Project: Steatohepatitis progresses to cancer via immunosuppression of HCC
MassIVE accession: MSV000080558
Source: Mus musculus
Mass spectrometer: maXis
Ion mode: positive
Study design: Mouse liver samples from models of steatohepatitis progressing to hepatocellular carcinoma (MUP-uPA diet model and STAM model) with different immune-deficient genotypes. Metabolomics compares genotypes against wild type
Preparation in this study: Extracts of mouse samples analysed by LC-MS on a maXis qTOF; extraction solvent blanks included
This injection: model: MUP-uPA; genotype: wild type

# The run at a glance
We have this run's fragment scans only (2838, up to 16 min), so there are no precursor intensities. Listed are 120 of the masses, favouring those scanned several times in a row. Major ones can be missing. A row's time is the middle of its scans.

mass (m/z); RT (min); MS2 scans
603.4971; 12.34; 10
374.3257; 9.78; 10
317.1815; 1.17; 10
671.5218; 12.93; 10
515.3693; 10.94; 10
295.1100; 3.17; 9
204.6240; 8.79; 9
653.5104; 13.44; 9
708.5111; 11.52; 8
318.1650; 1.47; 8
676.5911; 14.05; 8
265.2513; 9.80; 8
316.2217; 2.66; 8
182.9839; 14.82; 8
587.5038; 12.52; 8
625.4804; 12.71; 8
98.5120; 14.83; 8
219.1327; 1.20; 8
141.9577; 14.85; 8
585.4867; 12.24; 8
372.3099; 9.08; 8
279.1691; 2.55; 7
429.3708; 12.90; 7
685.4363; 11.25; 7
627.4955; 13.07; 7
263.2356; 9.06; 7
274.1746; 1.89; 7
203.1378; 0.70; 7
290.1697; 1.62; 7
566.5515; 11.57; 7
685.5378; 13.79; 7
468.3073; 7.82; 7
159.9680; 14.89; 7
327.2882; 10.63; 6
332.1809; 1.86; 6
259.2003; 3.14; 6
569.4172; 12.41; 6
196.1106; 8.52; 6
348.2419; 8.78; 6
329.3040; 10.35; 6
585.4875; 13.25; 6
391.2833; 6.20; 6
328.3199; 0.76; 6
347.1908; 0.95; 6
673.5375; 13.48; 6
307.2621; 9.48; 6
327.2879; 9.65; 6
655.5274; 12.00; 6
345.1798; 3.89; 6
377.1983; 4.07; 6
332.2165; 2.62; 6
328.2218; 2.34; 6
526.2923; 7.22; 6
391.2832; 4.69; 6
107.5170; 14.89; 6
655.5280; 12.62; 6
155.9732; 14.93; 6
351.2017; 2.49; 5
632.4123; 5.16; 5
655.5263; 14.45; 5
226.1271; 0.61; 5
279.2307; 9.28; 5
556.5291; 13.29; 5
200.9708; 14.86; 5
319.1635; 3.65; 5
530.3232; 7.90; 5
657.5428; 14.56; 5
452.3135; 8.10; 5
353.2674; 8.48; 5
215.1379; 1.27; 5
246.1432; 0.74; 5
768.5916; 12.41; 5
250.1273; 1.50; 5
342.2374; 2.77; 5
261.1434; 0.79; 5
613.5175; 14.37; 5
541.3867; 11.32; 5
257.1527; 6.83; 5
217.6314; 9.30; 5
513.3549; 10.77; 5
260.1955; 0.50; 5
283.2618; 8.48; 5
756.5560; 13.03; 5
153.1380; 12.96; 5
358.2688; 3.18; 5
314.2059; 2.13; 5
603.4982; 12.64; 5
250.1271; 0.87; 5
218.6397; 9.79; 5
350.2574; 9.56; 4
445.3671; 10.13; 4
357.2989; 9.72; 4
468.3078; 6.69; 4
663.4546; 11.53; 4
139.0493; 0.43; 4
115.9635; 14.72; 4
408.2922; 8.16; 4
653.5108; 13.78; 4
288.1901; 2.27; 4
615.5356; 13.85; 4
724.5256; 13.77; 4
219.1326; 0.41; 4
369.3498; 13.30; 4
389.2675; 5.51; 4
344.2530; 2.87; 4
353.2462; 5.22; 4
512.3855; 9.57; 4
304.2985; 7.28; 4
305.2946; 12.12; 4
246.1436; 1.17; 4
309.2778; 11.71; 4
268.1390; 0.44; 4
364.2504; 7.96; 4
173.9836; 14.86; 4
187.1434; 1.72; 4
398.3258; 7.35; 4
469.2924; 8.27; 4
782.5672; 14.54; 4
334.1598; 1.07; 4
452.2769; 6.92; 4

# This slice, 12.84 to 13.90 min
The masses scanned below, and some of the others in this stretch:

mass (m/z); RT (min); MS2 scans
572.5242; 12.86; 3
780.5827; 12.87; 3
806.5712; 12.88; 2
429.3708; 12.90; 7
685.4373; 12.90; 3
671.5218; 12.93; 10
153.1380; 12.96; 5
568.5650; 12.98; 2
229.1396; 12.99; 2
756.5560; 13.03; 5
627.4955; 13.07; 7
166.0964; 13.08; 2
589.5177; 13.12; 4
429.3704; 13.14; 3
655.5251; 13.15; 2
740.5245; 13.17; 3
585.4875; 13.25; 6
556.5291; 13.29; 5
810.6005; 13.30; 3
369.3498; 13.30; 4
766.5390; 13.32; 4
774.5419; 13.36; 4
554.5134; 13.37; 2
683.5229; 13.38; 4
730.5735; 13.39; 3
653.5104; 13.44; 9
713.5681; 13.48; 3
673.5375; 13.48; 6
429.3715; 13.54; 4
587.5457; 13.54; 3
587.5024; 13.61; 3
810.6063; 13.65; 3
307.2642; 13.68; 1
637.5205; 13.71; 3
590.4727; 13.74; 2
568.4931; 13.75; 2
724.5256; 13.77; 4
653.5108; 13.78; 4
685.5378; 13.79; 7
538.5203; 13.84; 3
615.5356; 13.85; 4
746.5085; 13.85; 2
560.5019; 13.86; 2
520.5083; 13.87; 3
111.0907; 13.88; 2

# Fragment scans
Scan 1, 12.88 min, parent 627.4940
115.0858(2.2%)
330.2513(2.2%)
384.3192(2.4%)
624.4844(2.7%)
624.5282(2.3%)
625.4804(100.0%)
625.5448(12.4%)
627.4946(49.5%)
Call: Tentative composition C40H67O5+. This scan alone may not settle the call.

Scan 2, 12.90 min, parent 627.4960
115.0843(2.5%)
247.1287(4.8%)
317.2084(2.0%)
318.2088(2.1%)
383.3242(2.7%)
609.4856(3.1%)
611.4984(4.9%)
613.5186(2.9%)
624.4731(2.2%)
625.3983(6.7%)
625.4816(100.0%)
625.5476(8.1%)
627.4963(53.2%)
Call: Tentative composition C38H68NaO5+.

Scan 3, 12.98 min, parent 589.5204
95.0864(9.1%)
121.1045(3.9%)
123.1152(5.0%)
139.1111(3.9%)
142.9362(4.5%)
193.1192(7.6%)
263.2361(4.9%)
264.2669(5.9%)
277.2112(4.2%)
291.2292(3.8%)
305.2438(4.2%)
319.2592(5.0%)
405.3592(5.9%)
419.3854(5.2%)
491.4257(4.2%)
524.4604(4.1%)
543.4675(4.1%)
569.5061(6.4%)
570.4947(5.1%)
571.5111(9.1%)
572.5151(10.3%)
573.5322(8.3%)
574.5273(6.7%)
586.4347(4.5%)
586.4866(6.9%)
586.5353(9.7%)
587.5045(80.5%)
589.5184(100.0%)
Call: Tentative composition C38H69O4+. This scan alone may not settle the call.

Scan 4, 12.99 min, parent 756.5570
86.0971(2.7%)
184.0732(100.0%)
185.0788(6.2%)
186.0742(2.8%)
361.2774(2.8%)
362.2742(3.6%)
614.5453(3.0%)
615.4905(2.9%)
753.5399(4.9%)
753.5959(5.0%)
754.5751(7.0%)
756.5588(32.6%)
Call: Ion C42H79NO8P+, likely [M+H]+ of C42H78NO8P; structure open. Likely class: Glycerophospholipids.

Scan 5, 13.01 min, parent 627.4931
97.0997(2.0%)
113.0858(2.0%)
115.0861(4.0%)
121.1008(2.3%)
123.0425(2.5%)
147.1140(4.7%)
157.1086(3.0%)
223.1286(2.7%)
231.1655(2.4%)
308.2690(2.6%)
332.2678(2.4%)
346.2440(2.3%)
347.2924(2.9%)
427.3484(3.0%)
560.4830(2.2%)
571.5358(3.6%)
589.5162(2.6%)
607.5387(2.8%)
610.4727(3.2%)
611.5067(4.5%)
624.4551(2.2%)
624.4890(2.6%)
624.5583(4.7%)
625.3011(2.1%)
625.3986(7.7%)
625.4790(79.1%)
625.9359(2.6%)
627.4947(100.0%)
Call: Tentative composition C40H67O5+. This scan alone may not settle the call.

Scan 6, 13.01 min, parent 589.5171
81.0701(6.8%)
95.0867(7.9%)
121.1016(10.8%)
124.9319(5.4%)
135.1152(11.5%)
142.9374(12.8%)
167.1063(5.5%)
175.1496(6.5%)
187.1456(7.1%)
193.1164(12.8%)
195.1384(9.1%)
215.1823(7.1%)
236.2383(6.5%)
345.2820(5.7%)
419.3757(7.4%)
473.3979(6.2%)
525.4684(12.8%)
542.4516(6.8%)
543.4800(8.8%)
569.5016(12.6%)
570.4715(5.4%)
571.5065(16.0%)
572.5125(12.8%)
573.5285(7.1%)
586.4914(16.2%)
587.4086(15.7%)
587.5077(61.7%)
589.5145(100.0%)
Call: Tentative composition C38H69O4+. This scan alone may not settle the call.

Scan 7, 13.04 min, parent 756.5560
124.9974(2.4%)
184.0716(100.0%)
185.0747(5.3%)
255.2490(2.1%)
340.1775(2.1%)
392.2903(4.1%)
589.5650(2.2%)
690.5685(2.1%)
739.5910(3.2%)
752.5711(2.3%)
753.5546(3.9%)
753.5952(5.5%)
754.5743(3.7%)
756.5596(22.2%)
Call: Ion C42H79NO8P+, likely [M+H]+ of C42H78NO8P; structure open. This scan alone may not settle the call.
Peaks:
  756.5596 precursor
  184.0716 C5H15NO4P+

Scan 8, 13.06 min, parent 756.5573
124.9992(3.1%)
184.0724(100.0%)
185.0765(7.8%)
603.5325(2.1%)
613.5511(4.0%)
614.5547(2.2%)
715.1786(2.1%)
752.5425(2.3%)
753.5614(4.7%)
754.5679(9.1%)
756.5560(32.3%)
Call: Ion C42H79NO8P+, likely [M+H]+ of C42H78NO8P; structure open. Likely class: Glycerophospholipids. This scan alone may not settle the call.
Peaks:
  756.5560 precursor
  613.5511 C41H73O3+
  184.0724 C5H15NO4P+

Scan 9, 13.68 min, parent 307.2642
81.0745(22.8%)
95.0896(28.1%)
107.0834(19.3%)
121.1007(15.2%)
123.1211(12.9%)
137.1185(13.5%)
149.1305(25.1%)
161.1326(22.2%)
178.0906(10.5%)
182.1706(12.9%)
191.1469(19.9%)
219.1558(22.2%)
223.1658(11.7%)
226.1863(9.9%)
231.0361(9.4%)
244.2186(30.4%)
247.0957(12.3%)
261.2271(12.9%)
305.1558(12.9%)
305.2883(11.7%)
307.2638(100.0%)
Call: Composition C20H35O2+; not identified further. This scan alone may not settle the call. Some main peaks are unassigned, so the spectrum may be mixed.

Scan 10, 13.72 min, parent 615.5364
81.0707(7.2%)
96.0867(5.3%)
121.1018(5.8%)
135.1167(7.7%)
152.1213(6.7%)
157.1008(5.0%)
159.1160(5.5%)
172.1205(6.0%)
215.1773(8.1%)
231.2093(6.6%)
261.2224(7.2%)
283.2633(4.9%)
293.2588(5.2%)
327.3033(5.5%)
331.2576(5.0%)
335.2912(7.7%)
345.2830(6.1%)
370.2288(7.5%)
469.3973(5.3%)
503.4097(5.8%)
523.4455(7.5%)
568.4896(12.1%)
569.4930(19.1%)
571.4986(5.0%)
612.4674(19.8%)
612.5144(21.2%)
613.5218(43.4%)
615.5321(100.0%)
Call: Tentative composition C40H71O4+. This scan alone may not settle the call.

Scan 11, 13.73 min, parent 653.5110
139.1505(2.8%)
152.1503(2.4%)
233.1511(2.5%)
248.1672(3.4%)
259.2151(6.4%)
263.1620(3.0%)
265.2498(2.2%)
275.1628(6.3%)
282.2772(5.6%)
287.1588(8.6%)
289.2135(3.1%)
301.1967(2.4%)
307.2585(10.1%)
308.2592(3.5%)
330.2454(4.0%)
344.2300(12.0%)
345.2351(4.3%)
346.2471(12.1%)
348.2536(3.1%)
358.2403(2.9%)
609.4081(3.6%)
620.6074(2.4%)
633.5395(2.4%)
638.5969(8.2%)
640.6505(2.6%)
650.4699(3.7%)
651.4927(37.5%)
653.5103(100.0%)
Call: Tentative composition C40H70NaO5+. This ion alone may not settle the call.

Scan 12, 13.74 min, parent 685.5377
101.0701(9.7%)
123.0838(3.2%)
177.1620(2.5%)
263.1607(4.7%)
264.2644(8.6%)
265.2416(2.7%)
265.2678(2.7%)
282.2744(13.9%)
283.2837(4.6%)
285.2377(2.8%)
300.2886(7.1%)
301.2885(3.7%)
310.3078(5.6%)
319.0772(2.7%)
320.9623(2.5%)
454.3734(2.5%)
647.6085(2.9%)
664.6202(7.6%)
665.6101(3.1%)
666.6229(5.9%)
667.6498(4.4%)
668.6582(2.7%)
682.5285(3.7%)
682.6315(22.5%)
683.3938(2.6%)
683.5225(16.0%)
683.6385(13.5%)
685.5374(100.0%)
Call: By mass alone: 101.0701 C4H9N2O+. No formula scored well. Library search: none.

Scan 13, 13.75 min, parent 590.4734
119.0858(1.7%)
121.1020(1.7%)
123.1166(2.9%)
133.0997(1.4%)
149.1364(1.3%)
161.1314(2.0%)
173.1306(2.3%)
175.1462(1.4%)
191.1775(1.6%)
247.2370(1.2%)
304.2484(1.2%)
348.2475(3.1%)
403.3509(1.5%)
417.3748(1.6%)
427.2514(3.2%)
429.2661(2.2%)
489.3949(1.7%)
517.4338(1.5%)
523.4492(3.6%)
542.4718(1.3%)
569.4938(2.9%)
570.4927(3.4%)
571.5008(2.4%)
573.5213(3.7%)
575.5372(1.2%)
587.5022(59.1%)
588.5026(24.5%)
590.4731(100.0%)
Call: Tentative composition C34H65NNaO5+.

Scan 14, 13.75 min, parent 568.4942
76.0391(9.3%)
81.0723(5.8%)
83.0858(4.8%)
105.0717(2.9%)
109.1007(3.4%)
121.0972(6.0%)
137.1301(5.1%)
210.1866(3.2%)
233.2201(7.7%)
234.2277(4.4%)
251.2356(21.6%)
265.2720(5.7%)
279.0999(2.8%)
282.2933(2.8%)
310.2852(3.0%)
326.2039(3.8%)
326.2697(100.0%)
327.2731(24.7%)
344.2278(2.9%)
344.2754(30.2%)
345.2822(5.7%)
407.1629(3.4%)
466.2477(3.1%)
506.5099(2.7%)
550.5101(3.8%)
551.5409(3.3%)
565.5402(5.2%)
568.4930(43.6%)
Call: Tentatively CC(C)CCCCCCCCCCCC(=O)OC(CCCCCCCCCCCC(C)C)CC(=O)NCC(=O)O or a related isomer (C34H65NO5, [M+H]+). Likely class: Carboxylic acids and derivatives.
Peaks:
  568.4930 precursor
  344.2754 C19H38NO4+
  326.2697 C19H36NO3+
  251.2356 C17H31O+
  83.0858 C6H11+
  76.0391 C2H6NO2+

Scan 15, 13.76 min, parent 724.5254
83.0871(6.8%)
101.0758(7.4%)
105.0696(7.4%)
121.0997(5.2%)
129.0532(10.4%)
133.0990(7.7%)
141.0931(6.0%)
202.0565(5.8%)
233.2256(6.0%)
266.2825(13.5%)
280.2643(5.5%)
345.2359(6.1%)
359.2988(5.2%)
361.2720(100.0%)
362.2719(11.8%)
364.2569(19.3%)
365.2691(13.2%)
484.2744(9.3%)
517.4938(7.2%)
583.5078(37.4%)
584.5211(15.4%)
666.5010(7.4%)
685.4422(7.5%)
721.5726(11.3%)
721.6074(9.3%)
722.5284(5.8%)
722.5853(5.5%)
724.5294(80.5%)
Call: Tentatively the lipid PE O-36:5 (C41H74NO7P, [M+H]+).
Peaks:
  724.5294 precursor
  583.5078 C39H67O3+
  517.4938 C35H65O2+
  365.2691 C22H37O4+
  364.2569 C18H39NO4P+
  361.2720 C23H37O3+
  280.2643 C18H34NO+
  266.2825 C18H36N+
  233.2256 C17H29+
  129.0532 C6H9O3+
  121.0997 C9H13+
  105.0696 C8H9+

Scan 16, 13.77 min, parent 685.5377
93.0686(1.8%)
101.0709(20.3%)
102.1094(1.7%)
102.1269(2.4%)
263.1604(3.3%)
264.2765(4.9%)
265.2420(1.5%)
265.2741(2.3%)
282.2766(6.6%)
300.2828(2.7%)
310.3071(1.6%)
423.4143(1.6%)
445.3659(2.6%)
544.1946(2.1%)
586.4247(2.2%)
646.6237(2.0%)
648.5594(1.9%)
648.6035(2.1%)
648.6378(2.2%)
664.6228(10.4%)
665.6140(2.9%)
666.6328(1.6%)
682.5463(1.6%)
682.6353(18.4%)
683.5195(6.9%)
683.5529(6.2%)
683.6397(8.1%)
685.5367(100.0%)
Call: By mass alone: 102.1269 C6H16N+, 101.0709 C4H9N2O+. No formula scored well. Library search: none.

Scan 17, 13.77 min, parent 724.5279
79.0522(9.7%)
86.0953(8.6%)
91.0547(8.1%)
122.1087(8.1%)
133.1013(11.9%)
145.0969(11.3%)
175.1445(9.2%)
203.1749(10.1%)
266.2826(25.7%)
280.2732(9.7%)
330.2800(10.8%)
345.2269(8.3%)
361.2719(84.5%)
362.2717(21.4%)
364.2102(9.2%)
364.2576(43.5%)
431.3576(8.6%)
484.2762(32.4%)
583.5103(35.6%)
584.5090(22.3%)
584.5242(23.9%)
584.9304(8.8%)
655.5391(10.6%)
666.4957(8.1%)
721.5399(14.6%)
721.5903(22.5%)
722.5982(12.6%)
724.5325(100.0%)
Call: Composition C41H75NO7P+; not identified further. Likely class: Glycerophospholipids.
Peaks:
  724.5325 precursor
  584.5090 C35H71NO3P+
  583.5103 C39H67O3+
  484.2762 C25H43NO6P+
  364.2576 C18H39NO4P+
  361.2719 C23H37O3+
  330.2800 C22H36NO+
  266.2826 C18H36N+
  133.1013 C10H13+
  91.0547 C7H7+
  86.0953 C5H12N+

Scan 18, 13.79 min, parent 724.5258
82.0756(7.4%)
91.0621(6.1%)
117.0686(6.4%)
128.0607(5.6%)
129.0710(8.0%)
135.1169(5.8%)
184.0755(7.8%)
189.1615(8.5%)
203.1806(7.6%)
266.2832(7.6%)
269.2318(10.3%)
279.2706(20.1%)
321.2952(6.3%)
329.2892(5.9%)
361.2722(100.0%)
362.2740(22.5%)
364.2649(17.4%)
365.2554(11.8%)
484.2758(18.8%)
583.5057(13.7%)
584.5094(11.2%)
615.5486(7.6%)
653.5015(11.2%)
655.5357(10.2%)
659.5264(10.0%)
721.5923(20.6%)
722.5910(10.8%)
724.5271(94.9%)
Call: Composition C41H75NO7P+; not identified further. Likely class: Glycerophospholipids.
Peaks:
  724.5271 precursor
  584.5094 C35H71NO3P+
  583.5057 C39H67O3+
  484.2758 C25H43NO6P+
  361.2722 C23H37O3+
  266.2832 C18H36N+
  203.1806 C15H23+
  189.1615 C14H21+
  184.0755 C12H10NO+
  135.1169 C10H15+
  117.0686 C9H9+

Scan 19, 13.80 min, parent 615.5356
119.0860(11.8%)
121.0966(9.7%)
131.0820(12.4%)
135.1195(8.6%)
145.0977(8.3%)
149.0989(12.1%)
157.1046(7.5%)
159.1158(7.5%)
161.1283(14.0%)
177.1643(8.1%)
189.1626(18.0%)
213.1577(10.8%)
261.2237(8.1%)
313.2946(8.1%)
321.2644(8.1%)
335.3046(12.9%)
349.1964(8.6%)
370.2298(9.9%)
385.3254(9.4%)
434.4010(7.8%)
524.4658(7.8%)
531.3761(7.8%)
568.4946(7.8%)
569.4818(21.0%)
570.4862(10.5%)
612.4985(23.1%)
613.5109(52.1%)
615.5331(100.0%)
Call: Tentative composition C40H71O4+. This scan alone may not settle the call.

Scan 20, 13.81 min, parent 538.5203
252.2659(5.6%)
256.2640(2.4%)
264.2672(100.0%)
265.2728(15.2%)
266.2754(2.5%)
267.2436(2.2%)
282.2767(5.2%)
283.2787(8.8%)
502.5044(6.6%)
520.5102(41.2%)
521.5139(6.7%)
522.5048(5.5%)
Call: The fragments point to ceramide: Cer 18:1;O2/16:0, C34H67NO3, [M+H]+. Double-bond positions are not determined.
Peaks:
  520.5102 C34H66NO2+ loss of H2O
  282.2767 C18H36NO+
  264.2672 C18H34N+
  252.2659 C17H34N+

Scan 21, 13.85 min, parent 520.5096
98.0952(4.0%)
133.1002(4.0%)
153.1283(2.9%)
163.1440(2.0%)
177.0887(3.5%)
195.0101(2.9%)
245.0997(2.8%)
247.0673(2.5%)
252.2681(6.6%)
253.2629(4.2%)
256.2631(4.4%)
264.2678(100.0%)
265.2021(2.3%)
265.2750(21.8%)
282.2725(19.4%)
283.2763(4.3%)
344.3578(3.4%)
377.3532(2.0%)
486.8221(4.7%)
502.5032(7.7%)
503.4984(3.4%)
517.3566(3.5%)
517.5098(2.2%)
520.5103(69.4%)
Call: Comes out with scan 20, and the two masses fit one molecule, C34H67NO3, as [M+H]+ there and [M+H-H2O]+ here. The ion is then C34H66NO2+.
Peaks:
  520.5103 precursor
  264.2678 C18H34N+
  256.2631 C16H34NO+
  252.2681 C17H34N+
  133.1002 C10H13+
  98.0952 C6H12N+

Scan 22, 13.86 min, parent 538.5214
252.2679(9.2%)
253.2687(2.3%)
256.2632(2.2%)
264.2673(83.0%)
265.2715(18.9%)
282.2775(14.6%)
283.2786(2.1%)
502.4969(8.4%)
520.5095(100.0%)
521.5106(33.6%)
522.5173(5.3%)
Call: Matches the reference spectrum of Cer 18:1;O2/16:0: C34H67NO3, ion [M+H]+. Double-bond positions are not determined. Compound class: ceramide.
Peaks:
  520.5095 C34H66NO2+ loss of H2O
  502.4969 C34H64NO+ loss of 2 H2O
  282.2775 C18H36NO+
  264.2673 C18H34N+
  256.2632 C16H34NO+
  252.2679 C17H34N+

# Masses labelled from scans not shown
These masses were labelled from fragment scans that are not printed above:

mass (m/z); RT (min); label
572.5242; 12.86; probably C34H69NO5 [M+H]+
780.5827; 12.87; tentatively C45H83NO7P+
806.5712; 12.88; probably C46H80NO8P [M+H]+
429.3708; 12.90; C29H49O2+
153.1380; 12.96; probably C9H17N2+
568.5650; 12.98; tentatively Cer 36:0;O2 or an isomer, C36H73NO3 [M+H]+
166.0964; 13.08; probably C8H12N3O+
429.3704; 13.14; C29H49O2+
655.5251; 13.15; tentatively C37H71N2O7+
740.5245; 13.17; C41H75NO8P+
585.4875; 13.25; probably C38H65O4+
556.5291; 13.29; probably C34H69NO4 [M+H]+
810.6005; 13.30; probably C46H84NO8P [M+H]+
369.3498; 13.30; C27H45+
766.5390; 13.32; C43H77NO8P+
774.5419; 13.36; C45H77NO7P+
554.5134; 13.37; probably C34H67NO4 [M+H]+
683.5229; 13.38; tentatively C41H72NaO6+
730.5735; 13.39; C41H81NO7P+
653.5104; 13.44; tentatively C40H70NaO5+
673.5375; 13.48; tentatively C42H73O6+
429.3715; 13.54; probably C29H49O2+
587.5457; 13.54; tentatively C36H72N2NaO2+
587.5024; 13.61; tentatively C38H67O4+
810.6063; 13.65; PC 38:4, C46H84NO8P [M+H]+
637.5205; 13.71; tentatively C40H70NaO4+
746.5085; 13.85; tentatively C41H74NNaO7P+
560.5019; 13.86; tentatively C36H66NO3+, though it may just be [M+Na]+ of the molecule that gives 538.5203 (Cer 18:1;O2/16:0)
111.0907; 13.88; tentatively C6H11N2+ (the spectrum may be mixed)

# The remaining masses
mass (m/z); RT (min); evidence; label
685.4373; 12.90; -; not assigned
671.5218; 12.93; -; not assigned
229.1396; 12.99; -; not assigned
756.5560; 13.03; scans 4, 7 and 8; probably C42H78NO8P [M+H]+
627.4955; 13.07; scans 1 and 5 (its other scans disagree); tentatively C40H67O5+
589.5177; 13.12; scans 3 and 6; tentatively C38H69O4+
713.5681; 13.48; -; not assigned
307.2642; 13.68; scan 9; probably C20H35O2+ (the spectrum may be mixed)
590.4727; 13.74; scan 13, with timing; probably [M+Na]+ of the molecule that gives 568.4931 (C34H65NO5)
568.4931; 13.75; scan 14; tentatively CC(C)CCCCCCCCCCCC(=O)OC(CCCCCCCCCCCC(C)C)CC(=O)NCC(=O)O or an isomer, C34H65NO5 [M+H]+
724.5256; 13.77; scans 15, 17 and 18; tentatively PE O-36:5, C41H74NO7P [M+H]+
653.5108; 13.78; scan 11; tentatively C40H70NaO5+
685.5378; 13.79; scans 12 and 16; not assigned
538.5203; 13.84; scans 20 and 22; Cer 18:1;O2/16:0, C34H67NO3 [M+H]+
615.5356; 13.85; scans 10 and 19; tentatively C40H71O4+
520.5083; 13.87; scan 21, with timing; probably [M+H-H2O]+ of the molecule that gives 538.5203 (Cer 18:1;O2/16:0)

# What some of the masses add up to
- At 13.75 min, 2 masses probably come from one molecule, tentatively CC(C)CCCCCCCCCCCC(=O)OC(CCCCCCCCCCCC(C)C)CC(=O)NCC(=O)O or an isomer (C34H65NO5): 568.4931 [M+H]+ and 590.4727 [M+Na]+.
- At 13.84 min, 2 masses probably come from one molecule, Cer 18:1;O2/16:0 (C34H67NO3): 538.5203 [M+H]+ and 520.5083 [M+H-H2O]+.